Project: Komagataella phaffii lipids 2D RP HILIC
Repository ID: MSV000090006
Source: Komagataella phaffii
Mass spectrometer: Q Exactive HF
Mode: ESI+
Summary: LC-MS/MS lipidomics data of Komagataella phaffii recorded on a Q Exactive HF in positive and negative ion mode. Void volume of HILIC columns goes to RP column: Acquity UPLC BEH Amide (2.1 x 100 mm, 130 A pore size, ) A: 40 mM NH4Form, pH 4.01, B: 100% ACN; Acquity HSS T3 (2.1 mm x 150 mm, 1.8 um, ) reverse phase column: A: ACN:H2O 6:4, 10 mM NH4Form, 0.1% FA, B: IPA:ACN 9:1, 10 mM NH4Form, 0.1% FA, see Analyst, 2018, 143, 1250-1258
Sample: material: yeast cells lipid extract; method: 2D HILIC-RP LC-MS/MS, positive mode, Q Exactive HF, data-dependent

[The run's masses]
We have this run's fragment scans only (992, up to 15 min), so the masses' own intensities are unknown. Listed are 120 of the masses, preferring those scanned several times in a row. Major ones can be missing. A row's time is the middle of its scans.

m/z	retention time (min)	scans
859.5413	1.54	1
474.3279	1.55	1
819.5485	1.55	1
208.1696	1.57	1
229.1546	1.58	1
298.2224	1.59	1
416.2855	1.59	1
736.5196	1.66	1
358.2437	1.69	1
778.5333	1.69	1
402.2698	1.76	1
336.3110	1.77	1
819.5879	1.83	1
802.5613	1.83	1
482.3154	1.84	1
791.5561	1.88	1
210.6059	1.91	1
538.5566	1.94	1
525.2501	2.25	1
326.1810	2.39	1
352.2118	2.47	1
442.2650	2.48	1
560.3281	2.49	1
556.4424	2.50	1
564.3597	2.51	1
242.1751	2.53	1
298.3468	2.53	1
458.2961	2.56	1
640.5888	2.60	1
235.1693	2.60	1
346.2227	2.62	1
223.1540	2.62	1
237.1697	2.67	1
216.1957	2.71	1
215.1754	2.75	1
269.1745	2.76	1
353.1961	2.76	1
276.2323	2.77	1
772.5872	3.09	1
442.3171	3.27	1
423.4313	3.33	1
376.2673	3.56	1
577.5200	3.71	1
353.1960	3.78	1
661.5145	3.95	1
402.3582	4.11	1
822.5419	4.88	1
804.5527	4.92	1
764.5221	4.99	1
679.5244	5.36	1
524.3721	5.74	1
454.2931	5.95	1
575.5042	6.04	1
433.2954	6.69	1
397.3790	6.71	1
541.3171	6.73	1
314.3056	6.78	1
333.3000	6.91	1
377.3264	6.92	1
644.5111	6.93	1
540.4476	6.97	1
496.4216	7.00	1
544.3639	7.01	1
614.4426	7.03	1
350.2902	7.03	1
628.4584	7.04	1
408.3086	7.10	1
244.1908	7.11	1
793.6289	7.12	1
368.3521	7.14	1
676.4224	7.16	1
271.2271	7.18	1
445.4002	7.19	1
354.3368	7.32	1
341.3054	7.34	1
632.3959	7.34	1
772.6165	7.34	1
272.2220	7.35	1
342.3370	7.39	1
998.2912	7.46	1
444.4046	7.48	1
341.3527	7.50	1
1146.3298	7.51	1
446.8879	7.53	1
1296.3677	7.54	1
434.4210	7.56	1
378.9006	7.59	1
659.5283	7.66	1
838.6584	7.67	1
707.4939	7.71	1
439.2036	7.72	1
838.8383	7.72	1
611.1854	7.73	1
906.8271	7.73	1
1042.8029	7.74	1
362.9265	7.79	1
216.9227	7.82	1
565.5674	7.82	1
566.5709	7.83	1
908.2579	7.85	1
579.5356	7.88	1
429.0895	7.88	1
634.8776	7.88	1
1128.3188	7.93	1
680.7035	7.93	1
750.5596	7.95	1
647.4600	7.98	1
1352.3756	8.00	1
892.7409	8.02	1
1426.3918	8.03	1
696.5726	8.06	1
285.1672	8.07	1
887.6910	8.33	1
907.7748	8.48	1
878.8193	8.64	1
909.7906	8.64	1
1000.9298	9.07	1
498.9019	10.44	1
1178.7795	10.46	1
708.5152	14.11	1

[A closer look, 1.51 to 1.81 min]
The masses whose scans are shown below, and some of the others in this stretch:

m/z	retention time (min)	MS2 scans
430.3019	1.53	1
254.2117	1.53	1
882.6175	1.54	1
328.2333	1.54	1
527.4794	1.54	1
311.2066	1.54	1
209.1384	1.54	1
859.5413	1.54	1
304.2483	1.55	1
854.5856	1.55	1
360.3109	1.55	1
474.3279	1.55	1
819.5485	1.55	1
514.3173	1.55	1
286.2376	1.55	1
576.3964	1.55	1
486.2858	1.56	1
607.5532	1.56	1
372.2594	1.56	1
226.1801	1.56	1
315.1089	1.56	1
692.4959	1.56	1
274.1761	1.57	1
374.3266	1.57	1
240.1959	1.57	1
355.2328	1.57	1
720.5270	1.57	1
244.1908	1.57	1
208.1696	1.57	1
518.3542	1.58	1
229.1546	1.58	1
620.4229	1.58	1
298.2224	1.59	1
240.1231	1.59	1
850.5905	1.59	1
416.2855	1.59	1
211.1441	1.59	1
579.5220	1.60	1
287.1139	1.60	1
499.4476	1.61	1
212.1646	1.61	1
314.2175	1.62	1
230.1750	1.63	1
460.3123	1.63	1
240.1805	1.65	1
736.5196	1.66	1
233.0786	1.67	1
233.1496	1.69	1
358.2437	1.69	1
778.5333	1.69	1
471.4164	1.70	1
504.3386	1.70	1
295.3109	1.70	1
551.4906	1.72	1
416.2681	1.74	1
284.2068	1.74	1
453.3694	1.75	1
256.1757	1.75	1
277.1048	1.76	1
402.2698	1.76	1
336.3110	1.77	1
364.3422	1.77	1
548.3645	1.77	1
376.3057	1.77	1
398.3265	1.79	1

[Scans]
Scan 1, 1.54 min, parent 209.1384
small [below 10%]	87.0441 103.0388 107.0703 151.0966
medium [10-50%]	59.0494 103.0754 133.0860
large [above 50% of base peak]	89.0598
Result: Composition C9H21O5+; not identified further. (p = 1.00). Class: Organooxygen compounds.
Annotated peaks: m/z 151.0966 C6H15O4+ (loss of C3H6O); m/z 133.0860 C6H13O3+ (loss of C3H8O2); m/z 107.0703 C4H11O3+; m/z 103.0754 C5H11O2+; m/z 89.0598 C4H9O2+; m/z 59.0494 C3H7O+

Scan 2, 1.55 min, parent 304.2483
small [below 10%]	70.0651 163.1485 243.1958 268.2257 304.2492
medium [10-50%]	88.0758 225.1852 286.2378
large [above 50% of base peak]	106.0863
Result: Ion C16H34NO4+, likely [M+H]+ of C16H33NO4; structure open. (p = 0.99). Class: Fatty Acyls.
Annotated peaks: m/z 304.2492 C16H34NO4+ precursor; m/z 286.2378 C16H32NO3+ (loss of H2O); m/z 225.1852 C14H25O2+; m/z 106.0863 C4H12NO2+; m/z 88.0758 C4H10NO+
Candidates for C16H33NO4 [M+H]+, with the chance of each: O=C(CCCCCCCCCCCO)N(CCO)CCO (in silico), p=0.11; O=C(CCCCCCCCCCCO)OCCNCCO (in silico), p=0.03; something else, p=0.86

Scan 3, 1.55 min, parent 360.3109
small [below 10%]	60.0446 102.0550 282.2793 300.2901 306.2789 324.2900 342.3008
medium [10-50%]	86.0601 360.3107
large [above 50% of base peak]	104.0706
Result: Ion C20H42NO4+, likely [M+H]+ of C20H41NO4; structure open. (p = 0.88).
Annotated peaks: m/z 360.3107 C20H42NO4+ precursor; m/z 342.3008 C20H40NO3+ (loss of H2O); m/z 324.2900 C20H38NO2+ (loss of 2 H2O); m/z 300.2901 C18H38NO2+ (loss of C2H4O2); m/z 282.2793 C18H36NO+ (loss of C2H6O3); m/z 104.0706 C4H10NO2+; m/z 102.0550 C4H8NO2+; m/z 86.0601 C4H8NO+; m/z 60.0446 C2H6NO+

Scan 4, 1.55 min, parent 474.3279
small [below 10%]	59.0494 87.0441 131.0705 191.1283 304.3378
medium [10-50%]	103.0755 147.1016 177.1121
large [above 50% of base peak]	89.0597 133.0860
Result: Ion C21H48NO10+, likely [M+NH4]+ of C21H44O10; structure open. (p = 0.99). Class: Organooxygen compounds.
Annotated peaks: m/z 191.1283 C9H19O4+; m/z 177.1121 C8H17O4+; m/z 147.1016 C7H15O3+; m/z 133.0860 C6H13O3+; m/z 131.0705 C6H11O3+; m/z 103.0755 C5H11O2+; m/z 89.0597 C4H9O2+; m/z 87.0441 C4H7O2+; m/z 59.0494 C3H7O+
Candidates for C21H44O10 [M+NH4]+, with the chance of each: CCOCCOCCOCCOCCOCCOCCOCCOCCOCCOC, p=0.12; something else, p=0.88

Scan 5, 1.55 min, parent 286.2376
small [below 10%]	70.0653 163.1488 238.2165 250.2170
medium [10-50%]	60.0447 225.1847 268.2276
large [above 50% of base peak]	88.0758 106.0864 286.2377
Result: Elutes with scan 2, and the two masses fit one molecule, C16H33NO4, as [M+H]+ there and [M+H-H2O]+ here. The ion is then C16H32NO3+.
Annotated peaks: m/z 286.2377 C16H32NO3+ precursor; m/z 268.2276 C16H30NO2+ (loss of H2O); m/z 250.2170 C16H28NO+ (loss of 2 H2O); m/z 238.2165 C15H28NO+ (loss of CH4O2); m/z 225.1847 C14H25O2+ (loss of C2H7NO); m/z 106.0864 C4H12NO2+; m/z 88.0758 C4H10NO+; m/z 70.0653 C4H8N+; m/z 60.0447 C2H6NO+

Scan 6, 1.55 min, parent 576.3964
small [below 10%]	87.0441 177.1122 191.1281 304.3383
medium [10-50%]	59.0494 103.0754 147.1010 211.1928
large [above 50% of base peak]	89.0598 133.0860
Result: Composition C26H58NO12+; not identified further. (p = 0.99). Class: Organooxygen compounds.
Annotated peaks: m/z 191.1281 C9H19O4+; m/z 177.1122 C8H17O4+; m/z 147.1010 C7H15O3+; m/z 133.0860 C6H13O3+; m/z 103.0754 C5H11O2+; m/z 89.0598 C4H9O2+; m/z 87.0441 C4H7O2+; m/z 59.0494 C3H7O+

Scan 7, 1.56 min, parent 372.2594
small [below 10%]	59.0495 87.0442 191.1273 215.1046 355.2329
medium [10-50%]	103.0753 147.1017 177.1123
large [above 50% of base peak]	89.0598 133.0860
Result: Ion C16H38NO8+, likely [M+NH4]+ of C16H34O8; structure open. (p = 0.99). Class: Organooxygen compounds.
Annotated peaks: m/z 355.2329 C16H35O8+ (loss of NH3); m/z 191.1273 C9H19O4+; m/z 177.1123 C8H17O4+; m/z 147.1017 C7H15O3+; m/z 133.0860 C6H13O3+; m/z 103.0753 C5H11O2+; m/z 89.0598 C4H9O2+; m/z 87.0442 C4H7O2+; m/z 59.0495 C3H7O+
Candidates for C16H34O8 [M+NH4]+, with the chance of each: COCCOCCOCCOCCOCCOCCOCCOC, p=0.08; CC(O)COC(C)COCCOCCOCCOCCOCCO (in silico), p=0.06; OCCCOCCOCCOCCOCCOCCOCCCO, p=0.04; something else, p=0.82

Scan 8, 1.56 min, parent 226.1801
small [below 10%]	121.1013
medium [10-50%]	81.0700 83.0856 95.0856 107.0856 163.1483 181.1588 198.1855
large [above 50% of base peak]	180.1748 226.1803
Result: Composition C13H24NO2+; not identified further. (p = 1.00).
Annotated peaks: m/z 226.1803 C13H24NO2+ precursor; m/z 198.1855 C12H24NO+ (loss of CO); m/z 181.1588 C12H21O+ (loss of CH3NO); m/z 180.1748 C12H22N+ (loss of CH2O2); m/z 163.1483 C12H19+ (loss of CH5NO2); m/z 121.1013 C9H13+; m/z 107.0856 C8H11+; m/z 95.0856 C7H11+; m/z 83.0856 C6H11+; m/z 81.0700 C6H9+

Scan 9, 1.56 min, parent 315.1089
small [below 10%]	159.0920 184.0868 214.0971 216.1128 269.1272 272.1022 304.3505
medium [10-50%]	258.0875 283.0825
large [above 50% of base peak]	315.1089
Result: Ion C15H15N4O4+, likely [M+H]+ of C15H14N4O4; structure open. (p = 0.93). Class: Pteridines and derivatives.
Annotated peaks: m/z 315.1089 C15H15N4O4+ precursor; m/z 283.0825 C14H11N4O3+ (loss of CH4O); m/z 272.1022 C14H14N3O3+ (loss of HNCO); m/z 258.0875 C13H12N3O3+ (loss of C2H3NO); m/z 216.1128 C12H14N3O+ (loss of C3HNO3)

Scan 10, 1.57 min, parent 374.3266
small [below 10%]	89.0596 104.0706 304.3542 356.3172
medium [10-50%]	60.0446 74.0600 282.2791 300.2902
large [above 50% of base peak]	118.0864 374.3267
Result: Composition C21H44NO4+; not identified further. (p = 0.98).
Annotated peaks: m/z 374.3267 C21H44NO4+ precursor; m/z 356.3172 C21H42NO3+ (loss of H2O); m/z 300.2902 C18H38NO2+ (loss of C3H6O2); m/z 282.2791 C18H36NO+ (loss of C3H8O3); m/z 118.0864 C5H12NO2+; m/z 74.0600 C3H8NO+; m/z 60.0446 C2H6NO+

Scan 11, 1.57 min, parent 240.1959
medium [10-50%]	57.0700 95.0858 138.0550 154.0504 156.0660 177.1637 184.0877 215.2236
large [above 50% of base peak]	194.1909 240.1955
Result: Composition C14H26NO2+; not identified further.

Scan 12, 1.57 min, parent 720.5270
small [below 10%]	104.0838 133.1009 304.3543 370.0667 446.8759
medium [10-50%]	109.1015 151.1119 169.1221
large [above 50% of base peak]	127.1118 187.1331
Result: Ranked ion formulas (unconfirmed): C38H74NO11+, score 0.62. Under C38H74NO11+: peaks explained: 187.1331 C10H19O3+, 169.1221 C10H17O2+, 151.1119 C10H15O+, 133.1009 C10H13+, 127.1118 C8H15O+, 109.1015 C8H13+.

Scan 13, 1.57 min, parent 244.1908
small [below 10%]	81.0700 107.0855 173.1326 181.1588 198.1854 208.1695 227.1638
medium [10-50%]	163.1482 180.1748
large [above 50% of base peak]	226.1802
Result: Ion C13H26NO3+, likely [M+H]+ of C13H25NO3; structure open. (p = 0.97).
Annotated peaks: m/z 226.1802 C13H24NO2+ (loss of H2O); m/z 198.1854 C12H24NO+ (loss of CH2O2); m/z 181.1588 C12H21O+ (loss of CH5NO2); m/z 180.1748 C12H22N+ (loss of CH2O2 + H2O); m/z 163.1482 C12H19+
Candidates for C13H25NO3 [M+H]+, with the chance of each: 13-amino-13-oxotridecanoic acid, NC(=O)CCCCCCCCCCCC(=O)O (in silico), p=0.21; something else, p=0.79

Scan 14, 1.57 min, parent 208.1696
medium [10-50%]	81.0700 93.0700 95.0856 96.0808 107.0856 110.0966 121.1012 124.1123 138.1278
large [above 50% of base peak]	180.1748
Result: Composition C13H22NO+; not identified further. (p = 0.97).
Annotated peaks: m/z 180.1748 C12H22N+ (loss of CO); m/z 138.1278 C9H16N+ (loss of C4H6O); m/z 124.1123 C8H14N+ (loss of C5H8O); m/z 121.1012 C9H13+ (loss of C4H9NO); m/z 110.0966 C7H12N+ (loss of C6H10O); m/z 107.0856 C8H11+; m/z 96.0808 C6H10N+; m/z 95.0856 C7H11+; m/z 93.0700 C7H9+; m/z 81.0700 C6H9+

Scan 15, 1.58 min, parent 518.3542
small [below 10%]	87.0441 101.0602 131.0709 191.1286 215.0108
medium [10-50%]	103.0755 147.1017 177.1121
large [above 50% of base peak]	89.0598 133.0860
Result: Ion C23H52NO11+, likely [M+NH4]+ of C23H48O11; structure open. (p = 0.97). Class: Organooxygen compounds.
Annotated peaks: m/z 177.1121 C8H17O4+; m/z 147.1017 C7H15O3+; m/z 133.0860 C6H13O3+; m/z 103.0755 C5H11O2+; m/z 89.0598 C4H9O2+; m/z 87.0441 C4H7O2+

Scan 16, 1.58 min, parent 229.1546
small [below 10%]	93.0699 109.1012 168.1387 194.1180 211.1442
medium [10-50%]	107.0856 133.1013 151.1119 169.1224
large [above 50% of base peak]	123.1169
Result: Ion C11H21N2O3+, likely [M+H]+ of C11H20N2O3; structure open. (p = 0.97).
Annotated peaks: m/z 169.1224 C10H17O2+ (loss of CH4N2O); m/z 151.1119 C10H15O+ (loss of CH6N2O2); m/z 133.1013 C10H13+; m/z 123.1169 C9H15+; m/z 107.0856 C8H11+; m/z 93.0699 C7H9+

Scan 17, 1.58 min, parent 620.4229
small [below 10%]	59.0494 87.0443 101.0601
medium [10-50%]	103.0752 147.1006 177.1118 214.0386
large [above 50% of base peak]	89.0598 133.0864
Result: Ion C28H62NO13+, likely [M+NH4]+ of C28H58O13; structure open. (p = 0.95). Class: Organooxygen compounds.
Annotated peaks: m/z 177.1118 C8H17O4+; m/z 133.0864 C6H13O3+; m/z 103.0752 C5H11O2+; m/z 101.0601 C5H9O2+; m/z 89.0598 C4H9O2+; m/z 87.0443 C4H7O2+; m/z 59.0494 C3H7O+

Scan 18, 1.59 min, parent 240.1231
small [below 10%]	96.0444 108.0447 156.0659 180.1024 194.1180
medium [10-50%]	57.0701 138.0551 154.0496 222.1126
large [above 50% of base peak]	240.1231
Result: Ion C12H18NO4+, likely [M+H]+ of C12H17NO4; structure open. (p = 0.74).
Annotated peaks: m/z 240.1231 C12H18NO4+ precursor; m/z 222.1126 C12H16NO3+ (loss of H2O); m/z 194.1180 C11H16NO2+ (loss of CH2O2); m/z 180.1024 C10H14NO2+ (loss of C2H4O2); m/z 156.0659 C7H10NO3+ (loss of C5H8O); m/z 154.0496 C7H8NO3+ (loss of C5H10O); m/z 138.0551 C7H8NO2+; m/z 108.0447 C6H6NO+; m/z 96.0444 C5H6NO+; m/z 57.0701 C4H9+

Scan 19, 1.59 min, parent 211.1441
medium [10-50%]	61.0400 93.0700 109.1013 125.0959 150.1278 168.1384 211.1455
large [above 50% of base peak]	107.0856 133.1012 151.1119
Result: Comes out with scan 16, and together they fit one molecule, C11H20N2O3, as [M+H]+ there and [M+H-H2O]+ here. So this ion is probably C11H19N2O2+.
Annotated peaks: m/z 211.1455 C11H19N2O2+ precursor; m/z 168.1384 C10H18NO+ (loss of HNCO); m/z 151.1119 C10H15O+ (loss of CH4N2O); m/z 150.1278 C10H16N+ (loss of CH3NO2); m/z 133.1012 C10H13+ (loss of CH6N2O2); m/z 125.0959 C8H13O+ (loss of C3H6N2O); m/z 109.1013 C8H13+; m/z 107.0856 C8H11+; m/z 93.0700 C7H9+

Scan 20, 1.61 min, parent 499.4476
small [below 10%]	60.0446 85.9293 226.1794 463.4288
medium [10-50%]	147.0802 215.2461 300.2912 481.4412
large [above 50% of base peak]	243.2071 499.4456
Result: Composition C29H59N2O4+; not identified further. (p = 0.90).
Annotated peaks: m/z 499.4456 C29H59N2O4+ precursor; m/z 300.2912 C18H38NO2+; m/z 243.2071 C13H27N2O2+; m/z 226.1794 C13H24NO2+; m/z 147.0802 C10H11O+; m/z 60.0446 C2H6NO+

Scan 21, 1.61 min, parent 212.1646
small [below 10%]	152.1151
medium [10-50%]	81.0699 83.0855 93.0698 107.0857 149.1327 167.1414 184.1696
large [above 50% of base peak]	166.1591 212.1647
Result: Composition C12H22NO2+; not identified further. (p = 1.00).
Annotated peaks: m/z 212.1647 C12H22NO2+ precursor; m/z 184.1696 C11H22NO+ (loss of CO); m/z 166.1591 C11H20N+ (loss of CH2O2); m/z 149.1327 C11H17+ (loss of CH5NO2); m/z 107.0857 C8H11+; m/z 93.0698 C7H9+; m/z 83.0855 C6H11+; m/z 81.0699 C6H9+

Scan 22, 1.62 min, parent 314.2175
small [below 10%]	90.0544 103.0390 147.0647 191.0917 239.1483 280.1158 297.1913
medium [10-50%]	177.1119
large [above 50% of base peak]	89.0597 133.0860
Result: Ion C13H32NO7+, likely [M+NH4]+ of C13H28O7; structure open. (p = 0.97). Class: Organooxygen compounds.
Annotated peaks: m/z 297.1913 C13H29O7+ (loss of NH3); m/z 239.1483 C10H23O6+ (loss of C3H9NO); m/z 147.0647 C6H11O4+; m/z 133.0860 C6H13O3+; m/z 103.0390 C4H7O3+; m/z 89.0597 C4H9O2+

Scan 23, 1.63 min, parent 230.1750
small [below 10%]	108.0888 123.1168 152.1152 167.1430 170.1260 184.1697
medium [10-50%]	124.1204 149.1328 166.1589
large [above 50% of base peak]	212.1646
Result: Ion C12H24NO3+, likely [M+H]+ of C12H23NO3; structure open. (p = 0.93). Class: Fatty Acyls.
Annotated peaks: m/z 212.1646 C12H22NO2+ (loss of H2O); m/z 184.1697 C11H22NO+ (loss of CH2O2); m/z 167.1430 C11H19O+ (loss of CH5NO2); m/z 166.1589 C11H20N+ (loss of CH2O2 + H2O); m/z 149.1328 C11H17+; m/z 123.1168 C9H15+
Candidates for C12H23NO3 [M+H]+, with the chance of each: 12-amino-12-oxododecanoic acid, NC(=O)CCCCCCCCCCC(=O)O (in silico), p=0.21; something else, p=0.79

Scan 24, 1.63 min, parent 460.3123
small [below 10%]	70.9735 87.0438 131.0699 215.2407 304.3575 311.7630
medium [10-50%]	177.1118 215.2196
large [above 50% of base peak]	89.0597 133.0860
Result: Ion C20H46NO10+, likely [M+NH4]+ of C20H42O10; structure open. (p = 0.96). Class: Organooxygen compounds.
Annotated peaks: m/z 177.1118 C8H17O4+; m/z 133.0860 C6H13O3+; m/z 131.0699 C6H11O3+; m/z 89.0597 C4H9O2+; m/z 87.0438 C4H7O2+
Candidates for C20H42O10 [M+NH4]+, with the chance of each: OCCOCCOCCOCCOCCCCOCCOCCOCCOCCO, p=0.48; PEG-10EO, CCOCCOCCOCCOCCOCCOCCOCCOCCOCCO, p=0.08; something else, p=0.44

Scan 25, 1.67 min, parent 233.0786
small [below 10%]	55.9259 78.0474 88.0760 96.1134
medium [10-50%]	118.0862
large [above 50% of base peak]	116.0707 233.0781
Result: By mass alone: 118.0862 C5H12NO2+, 116.0707 C5H10NO2+, 88.0760 C4H10NO+.

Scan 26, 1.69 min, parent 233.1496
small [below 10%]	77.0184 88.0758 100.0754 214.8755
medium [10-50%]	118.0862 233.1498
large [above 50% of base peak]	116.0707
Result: Ion C10H21N2O4+, likely [M+H]+ of C10H20N2O4; structure open. (p = 0.73).
Annotated peaks: m/z 233.1498 C10H21N2O4+ precursor; m/z 118.0862 C5H12NO2+; m/z 116.0707 C5H10NO2+; m/z 88.0758 C4H10NO+
Candidates for C10H20N2O4 [M+H]+, with the chance of each: 2-[bis(2-hydroxyethyl)amino]-1-morpholin-4-ylethanone, O=C(CN(CCO)CCO)N1CCOCC1, p=0.18; OCCN1CCOC1C1OCCN1CCO, p=0.05; something else, p=0.77

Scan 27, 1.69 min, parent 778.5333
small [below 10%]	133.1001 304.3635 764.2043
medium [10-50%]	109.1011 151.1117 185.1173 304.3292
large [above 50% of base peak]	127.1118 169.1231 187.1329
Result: By mass alone: 169.1231 C10H17O2+, 127.1118 C8H15O+, 109.1011 C8H13+.

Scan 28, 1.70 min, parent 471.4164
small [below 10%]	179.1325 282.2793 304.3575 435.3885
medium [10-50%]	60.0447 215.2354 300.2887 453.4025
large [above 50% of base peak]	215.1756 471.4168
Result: Best ion formula, uncertain: C27H55N2O4+. (p = 0.59).
Annotated peaks: m/z 471.4168 C27H55N2O4+ precursor; m/z 300.2887 C18H38NO2+; m/z 282.2793 C18H36NO+; m/z 215.1756 C11H23N2O2+; m/z 60.0447 C2H6NO+

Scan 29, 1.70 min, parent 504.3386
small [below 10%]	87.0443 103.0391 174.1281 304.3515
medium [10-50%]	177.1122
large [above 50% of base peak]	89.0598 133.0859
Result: Tentatively CCOCCOCCOCCOCCOCCOCCOCCOCCOCCOCCO (C22H46O11, [M+NH4]+). (p = 0.63). Class: Organooxygen compounds.
Annotated peaks: m/z 177.1122 C8H17O4+; m/z 174.1281 C12H16N+; m/z 133.0859 C6H13O3+; m/z 103.0391 C4H7O3+; m/z 89.0598 C4H9O2+; m/z 87.0443 C4H7O2+
Candidates for C22H46O11 [M+NH4]+, with the chance of each: CCOCCOCCOCCOCCOCCOCCOCCOCCOCCOCCO, p=0.63; OCCOCCOCCOCCOCCCCOCCOCCOCCOCCOCCO, p=0.03; something else, p=0.34

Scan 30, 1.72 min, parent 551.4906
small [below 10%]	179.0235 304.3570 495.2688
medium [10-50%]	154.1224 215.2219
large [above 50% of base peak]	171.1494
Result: Ranked ion formulas (unconfirmed): C32H63N4O3+, score 0.22.

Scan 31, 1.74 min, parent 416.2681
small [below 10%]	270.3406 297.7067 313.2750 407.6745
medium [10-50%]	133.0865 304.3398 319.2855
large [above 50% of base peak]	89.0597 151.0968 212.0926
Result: Tentatively 2-[2-(2-dodecoxyethoxy)ethoxy]ethyl hydrogen sulfate, CCCCCCCCCCCCOCCOCCOCCOS(=O)(=O)O or a related isomer (C18H38O7S, [M+NH4]+). (p = 0.65). Class: Organic sulfuric acids and derivatives.
Annotated peaks: m/z 319.2855 C18H39O4+ (loss of H3NO3S); m/z 151.0968 C6H15O4+; m/z 133.0865 C6H13O3+; m/z 89.0597 C4H9O2+

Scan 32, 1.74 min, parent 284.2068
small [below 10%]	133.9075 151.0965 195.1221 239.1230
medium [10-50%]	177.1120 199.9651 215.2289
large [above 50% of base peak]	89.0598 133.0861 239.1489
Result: Tentatively 3,6,9,12,15-Pentaoxaheptadecan-1-ol, CCOCCOCCOCCOCCOCCO (C12H26O6, [M+NH4]+). (p = 0.54). Class: Organooxygen compounds.
Annotated peaks: m/z 239.1489 C10H23O6+ (loss of C2H7N); m/z 151.0965 C6H15O4+; m/z 133.0861 C6H13O3+; m/z 89.0598 C4H9O2+
Candidates for C12H26O6 [M+NH4]+, with the chance of each: 3,6,9,12,15-Pentaoxaheptadecan-1-ol, CCOCCOCCOCCOCCOCCO, p=0.54; something else, p=0.46

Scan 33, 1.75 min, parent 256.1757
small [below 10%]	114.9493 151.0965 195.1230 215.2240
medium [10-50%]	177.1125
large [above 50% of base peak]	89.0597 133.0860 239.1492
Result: C10H22O6, seen as [M+NH4]+; assigned to pentaethylene glycol, OCCOCCOCCOCCOCCO. (p = 0.91). Class: Organooxygen compounds.
Annotated peaks: m/z 239.1492 C10H23O6+ (loss of NH3); m/z 177.1125 C8H17O4+ (piece *CCOCCOCCOCCO); m/z 151.0965 C6H15O4+ (piece *OCCOCCOCCO); m/z 133.0860 C6H13O3+ (piece *CCOCCOCCO); m/z 89.0597 C4H9O2+ (piece *CCOCCO)
Candidates for C10H22O6 [M+NH4]+, with the chance of each: pentaethylene glycol, OCCOCCOCCOCCOCCO, p=0.91; something else, p=0.09

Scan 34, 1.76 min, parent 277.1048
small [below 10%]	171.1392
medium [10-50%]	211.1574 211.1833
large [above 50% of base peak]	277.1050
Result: Elutes with scan 33, and together they fit one molecule, C10H22O6, as [M+NH4]+ there and [M+K]+ here. So this ion is probably C10H22KO6+.

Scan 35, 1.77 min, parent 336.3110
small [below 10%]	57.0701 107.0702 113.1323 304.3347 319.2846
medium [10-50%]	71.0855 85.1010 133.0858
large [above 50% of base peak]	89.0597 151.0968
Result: Likely Triethylene Glycol Monododecyl Ether, CCCCCCCCCCCCOCCOCCOCCO or a close isomer (C18H38O4, [M+NH4]+). (p = 0.71). Class: Organooxygen compounds.
Annotated peaks: m/z 319.2846 C18H39O4+ (loss of NH3); m/z 151.0968 C6H15O4+; m/z 113.1323 C8H17+; m/z 107.0702 C4H11O3+; m/z 85.1010 C6H13+; m/z 71.0855 C5H11+; m/z 57.0701 C4H9+

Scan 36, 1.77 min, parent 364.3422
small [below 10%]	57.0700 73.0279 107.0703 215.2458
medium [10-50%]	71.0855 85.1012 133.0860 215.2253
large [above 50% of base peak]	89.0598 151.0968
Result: Tentatively 2-[2-(2-tetradecoxyethoxy)ethoxy]ethanol, CCCCCCCCCCCCCCOCCOCCOCCO or a related isomer (C20H42O4, [M+NH4]+). (p = 0.52). Class: Organooxygen compounds.
Annotated peaks: m/z 151.0968 C6H15O4+; m/z 107.0703 C4H11O3+; m/z 85.1012 C6H13+; m/z 73.0279 C3H5O2+; m/z 71.0855 C5H11+; m/z 57.0700 C4H9+
Candidates for C20H42O4 [M+NH4]+, with the chance of each: 2-[2-(2-tetradecoxyethoxy)ethoxy]ethanol, CCCCCCCCCCCCCCOCCOCCOCCO, p=0.35; something else, p=0.65

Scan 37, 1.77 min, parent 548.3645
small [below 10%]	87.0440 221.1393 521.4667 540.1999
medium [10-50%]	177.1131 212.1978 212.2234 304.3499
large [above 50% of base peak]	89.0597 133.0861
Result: Best ion formula, uncertain: C24H54NO12+. The call may need more than this one scan. (p = 0.73).
Annotated peaks: m/z 221.1393 C10H21O5+; m/z 177.1131 C8H17O4+; m/z 133.0861 C6H13O3+; m/z 89.0597 C4H9O2+; m/z 87.0440 C4H7O2+

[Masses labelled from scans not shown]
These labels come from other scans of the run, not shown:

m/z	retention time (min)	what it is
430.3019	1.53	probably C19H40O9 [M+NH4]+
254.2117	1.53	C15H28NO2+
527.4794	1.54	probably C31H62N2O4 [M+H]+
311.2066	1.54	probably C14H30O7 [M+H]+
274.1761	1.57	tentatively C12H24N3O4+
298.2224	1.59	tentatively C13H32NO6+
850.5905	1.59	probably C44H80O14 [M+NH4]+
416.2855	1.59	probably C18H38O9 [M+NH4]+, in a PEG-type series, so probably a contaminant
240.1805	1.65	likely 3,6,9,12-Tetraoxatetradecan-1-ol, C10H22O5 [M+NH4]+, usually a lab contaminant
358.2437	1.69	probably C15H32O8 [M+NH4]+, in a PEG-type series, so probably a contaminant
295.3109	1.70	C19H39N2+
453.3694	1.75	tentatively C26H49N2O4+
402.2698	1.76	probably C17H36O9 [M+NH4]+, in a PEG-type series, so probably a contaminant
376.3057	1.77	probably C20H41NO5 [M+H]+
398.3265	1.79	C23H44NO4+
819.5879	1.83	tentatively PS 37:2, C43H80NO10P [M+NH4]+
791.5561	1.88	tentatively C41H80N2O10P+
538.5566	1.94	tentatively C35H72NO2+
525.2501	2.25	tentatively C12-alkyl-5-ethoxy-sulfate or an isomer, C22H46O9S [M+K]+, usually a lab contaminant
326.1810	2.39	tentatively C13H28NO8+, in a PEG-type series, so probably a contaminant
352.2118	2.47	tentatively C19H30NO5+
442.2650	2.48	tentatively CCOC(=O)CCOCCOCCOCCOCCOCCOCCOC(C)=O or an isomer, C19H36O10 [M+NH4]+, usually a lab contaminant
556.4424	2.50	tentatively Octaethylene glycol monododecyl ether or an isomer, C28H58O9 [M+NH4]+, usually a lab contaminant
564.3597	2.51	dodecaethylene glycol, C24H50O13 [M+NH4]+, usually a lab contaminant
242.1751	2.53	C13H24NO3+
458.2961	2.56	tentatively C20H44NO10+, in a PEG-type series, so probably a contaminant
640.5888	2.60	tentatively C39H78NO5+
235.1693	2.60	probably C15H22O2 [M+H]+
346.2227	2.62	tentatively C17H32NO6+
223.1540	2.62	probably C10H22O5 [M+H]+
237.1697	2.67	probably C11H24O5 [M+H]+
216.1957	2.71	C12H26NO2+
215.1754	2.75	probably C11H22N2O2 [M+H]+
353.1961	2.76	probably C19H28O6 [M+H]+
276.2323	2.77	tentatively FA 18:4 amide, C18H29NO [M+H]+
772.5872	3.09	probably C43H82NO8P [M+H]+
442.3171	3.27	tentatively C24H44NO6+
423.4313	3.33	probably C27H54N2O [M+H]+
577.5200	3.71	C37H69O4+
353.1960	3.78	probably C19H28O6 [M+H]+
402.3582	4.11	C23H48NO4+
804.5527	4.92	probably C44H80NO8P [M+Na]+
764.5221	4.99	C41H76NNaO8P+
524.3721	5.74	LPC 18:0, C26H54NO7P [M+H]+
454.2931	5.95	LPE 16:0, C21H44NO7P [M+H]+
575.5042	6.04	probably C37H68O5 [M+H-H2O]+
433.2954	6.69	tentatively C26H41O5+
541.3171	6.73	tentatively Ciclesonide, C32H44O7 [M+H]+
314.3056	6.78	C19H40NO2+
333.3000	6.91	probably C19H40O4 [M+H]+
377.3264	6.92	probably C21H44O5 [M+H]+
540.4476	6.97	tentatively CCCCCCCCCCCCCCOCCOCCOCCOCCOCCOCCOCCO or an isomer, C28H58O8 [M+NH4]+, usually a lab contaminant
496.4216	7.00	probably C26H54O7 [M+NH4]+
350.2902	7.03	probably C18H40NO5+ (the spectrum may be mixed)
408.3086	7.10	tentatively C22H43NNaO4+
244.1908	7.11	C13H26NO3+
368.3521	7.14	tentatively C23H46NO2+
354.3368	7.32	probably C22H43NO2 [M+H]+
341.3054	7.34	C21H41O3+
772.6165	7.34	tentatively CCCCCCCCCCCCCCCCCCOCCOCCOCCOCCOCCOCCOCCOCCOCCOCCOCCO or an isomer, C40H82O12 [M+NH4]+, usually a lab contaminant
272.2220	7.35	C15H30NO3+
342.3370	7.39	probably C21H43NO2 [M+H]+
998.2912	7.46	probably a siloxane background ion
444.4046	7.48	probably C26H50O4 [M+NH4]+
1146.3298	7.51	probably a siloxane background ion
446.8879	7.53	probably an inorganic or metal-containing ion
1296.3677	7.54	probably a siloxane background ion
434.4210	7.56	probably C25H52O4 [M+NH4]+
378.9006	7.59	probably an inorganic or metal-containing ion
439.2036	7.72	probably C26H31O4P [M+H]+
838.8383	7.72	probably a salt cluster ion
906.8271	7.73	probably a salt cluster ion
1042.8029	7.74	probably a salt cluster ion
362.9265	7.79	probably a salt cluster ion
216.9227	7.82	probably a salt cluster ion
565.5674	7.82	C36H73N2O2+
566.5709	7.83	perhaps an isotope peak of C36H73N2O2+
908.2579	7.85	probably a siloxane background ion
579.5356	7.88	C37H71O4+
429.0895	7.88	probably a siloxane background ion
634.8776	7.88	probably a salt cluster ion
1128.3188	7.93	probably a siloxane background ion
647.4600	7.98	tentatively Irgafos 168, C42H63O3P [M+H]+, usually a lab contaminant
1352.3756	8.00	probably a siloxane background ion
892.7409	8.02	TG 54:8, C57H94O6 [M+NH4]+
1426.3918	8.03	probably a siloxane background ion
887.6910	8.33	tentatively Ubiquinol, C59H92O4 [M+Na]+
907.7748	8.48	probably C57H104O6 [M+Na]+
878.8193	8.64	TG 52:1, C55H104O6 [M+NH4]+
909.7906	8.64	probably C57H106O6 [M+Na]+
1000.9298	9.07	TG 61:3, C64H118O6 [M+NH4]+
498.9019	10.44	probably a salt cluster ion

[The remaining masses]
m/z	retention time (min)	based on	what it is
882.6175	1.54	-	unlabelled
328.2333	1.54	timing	probably [M+NH4]+ of the molecule that gives 311.2066 (C14H30O7)
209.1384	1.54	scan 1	C9H21O5+
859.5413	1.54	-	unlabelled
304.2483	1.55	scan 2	probably C16H33NO4 [M+H]+
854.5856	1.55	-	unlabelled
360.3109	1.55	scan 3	probably C20H41NO4 [M+H]+
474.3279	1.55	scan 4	probably C21H44O10 [M+NH4]+
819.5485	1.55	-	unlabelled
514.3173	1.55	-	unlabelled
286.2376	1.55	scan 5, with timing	probably [M+H-H2O]+ of the molecule that gives 304.2483 (C16H33NO4)
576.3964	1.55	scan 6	C26H58NO12+
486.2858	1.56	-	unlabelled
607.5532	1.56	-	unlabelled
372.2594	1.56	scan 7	probably C16H34O8 [M+NH4]+, in a PEG-type series, so probably a contaminant
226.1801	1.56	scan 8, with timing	probably [M+H-H2O]+ of the molecule that gives 244.1908 (C13H25NO3)
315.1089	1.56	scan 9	probably C15H14N4O4 [M+H]+
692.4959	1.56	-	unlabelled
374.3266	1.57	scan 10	C21H44NO4+
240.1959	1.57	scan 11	probably C14H26NO2+
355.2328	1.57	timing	probably [M+H]+ of the molecule that gives 372.2594 (C16H34O8), in a PEG-type series, so probably a contaminant
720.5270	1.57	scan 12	unlabelled
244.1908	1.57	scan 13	probably C13H25NO3 [M+H]+
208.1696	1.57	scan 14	C13H22NO+
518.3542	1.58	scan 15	probably C23H48O11 [M+NH4]+
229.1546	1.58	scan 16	probably C11H20N2O3 [M+H]+
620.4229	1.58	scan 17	probably C28H58O13 [M+NH4]+
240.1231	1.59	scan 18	probably C12H17NO4 [M+H]+
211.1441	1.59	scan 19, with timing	probably [M+H-H2O]+ of the molecule that gives 229.1546 (C11H20N2O3)
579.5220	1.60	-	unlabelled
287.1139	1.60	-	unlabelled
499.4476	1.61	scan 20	C29H59N2O4+
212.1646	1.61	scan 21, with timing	probably [M+H-H2O]+ of the molecule that gives 230.1750 (C12H23NO3)
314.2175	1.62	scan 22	probably C13H28O7 [M+NH4]+, in a PEG-type series, so probably a contaminant
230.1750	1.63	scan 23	probably C12H23NO3 [M+H]+
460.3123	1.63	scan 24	probably C20H42O10 [M+NH4]+, in a PEG-type series, so probably a contaminant
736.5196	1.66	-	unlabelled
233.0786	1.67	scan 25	unlabelled
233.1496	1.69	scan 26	probably C10H20N2O4 [M+H]+
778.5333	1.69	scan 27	unlabelled
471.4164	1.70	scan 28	tentatively C27H55N2O4+
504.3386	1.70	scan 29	tentatively CCOCCOCCOCCOCCOCCOCCOCCOCCOCCOCCO, C22H46O11 [M+NH4]+, usually a lab contaminant
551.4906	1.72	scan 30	unlabelled
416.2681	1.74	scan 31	tentatively 2-[2-(2-dodecoxyethoxy)ethoxy]ethyl hydrogen sulfate or an isomer, C18H38O7S [M+NH4]+, usually a lab contaminant
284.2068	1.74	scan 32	tentatively 3,6,9,12,15-Pentaoxaheptadecan-1-ol, C12H26O6 [M+NH4]+, usually a lab contaminant
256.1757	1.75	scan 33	pentaethylene glycol, C10H22O6 [M+NH4]+, usually a lab contaminant
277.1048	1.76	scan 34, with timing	probably [M+K]+ of the molecule that gives 256.1757 (pentaethylene glycol), usually a lab contaminant
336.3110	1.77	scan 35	likely Triethylene Glycol Monododecyl Ether or an isomer, C18H38O4 [M+NH4]+, usually a lab contaminant
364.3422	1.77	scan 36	tentatively 2-[2-(2-tetradecoxyethoxy)ethoxy]ethanol or an isomer, C20H42O4 [M+NH4]+, usually a lab contaminant
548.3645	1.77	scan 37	tentatively C24H54NO12+, in a PEG-type series, so probably a contaminant
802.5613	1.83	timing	probably [M+H]+ of the molecule that gives 819.5879 (tentatively PS 37:2)
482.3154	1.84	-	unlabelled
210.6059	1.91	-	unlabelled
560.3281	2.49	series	probably a PEG-type polymer or detergent, one of a series 44.026 Da apart in neutral mass
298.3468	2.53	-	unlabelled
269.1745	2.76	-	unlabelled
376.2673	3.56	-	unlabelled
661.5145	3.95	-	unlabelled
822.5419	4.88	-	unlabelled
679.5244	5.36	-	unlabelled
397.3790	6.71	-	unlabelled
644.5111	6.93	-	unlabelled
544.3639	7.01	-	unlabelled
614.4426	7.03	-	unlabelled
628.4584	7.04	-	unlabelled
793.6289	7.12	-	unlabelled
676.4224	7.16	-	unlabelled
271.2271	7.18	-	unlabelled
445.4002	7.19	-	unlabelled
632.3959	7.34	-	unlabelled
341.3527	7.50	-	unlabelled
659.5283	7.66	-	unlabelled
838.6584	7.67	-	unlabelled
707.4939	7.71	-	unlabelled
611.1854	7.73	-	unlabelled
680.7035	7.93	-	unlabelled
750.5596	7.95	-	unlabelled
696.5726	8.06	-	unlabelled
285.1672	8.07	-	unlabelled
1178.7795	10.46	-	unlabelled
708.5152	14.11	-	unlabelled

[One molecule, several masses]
- At 1.54 min, 2 masses probably come from one molecule, C14H30O7: 311.2066 [M+H]+ and 328.2333 [M+NH4]+.
- At 1.55 min, 2 masses probably come from one molecule, C16H33NO4: 304.2483 [M+H]+ and 286.2376 [M+H-H2O]+.
- At 1.56 min, 2 masses probably come from one molecule, C16H34O8, in a PEG-type series, so probably a contaminant: 372.2594 [M+NH4]+ and 355.2328 [M+H]+.
- At 1.57 min, 2 masses probably come from one molecule, C13H25NO3: 244.1908 [M+H]+ and 226.1801 [M+H-H2O]+.
- At 1.58 min, 2 masses probably come from one molecule, C11H20N2O3: 229.1546 [M+H]+ and 211.1441 [M+H-H2O]+.
- At 1.63 min, 2 masses probably come from one molecule, C12H23NO3: 230.1750 [M+H]+ and 212.1646 [M+H-H2O]+.
- At 1.75 min, 2 masses probably come from one molecule, pentaethylene glycol (C10H22O6), usually a lab contaminant: 256.1757 [M+NH4]+ and 277.1048 [M+K]+.
- At 1.83 min, 2 masses probably come from one molecule, tentatively PS 37:2 (C43H80NO10P): 819.5879 [M+NH4]+ and 802.5613 [M+H]+.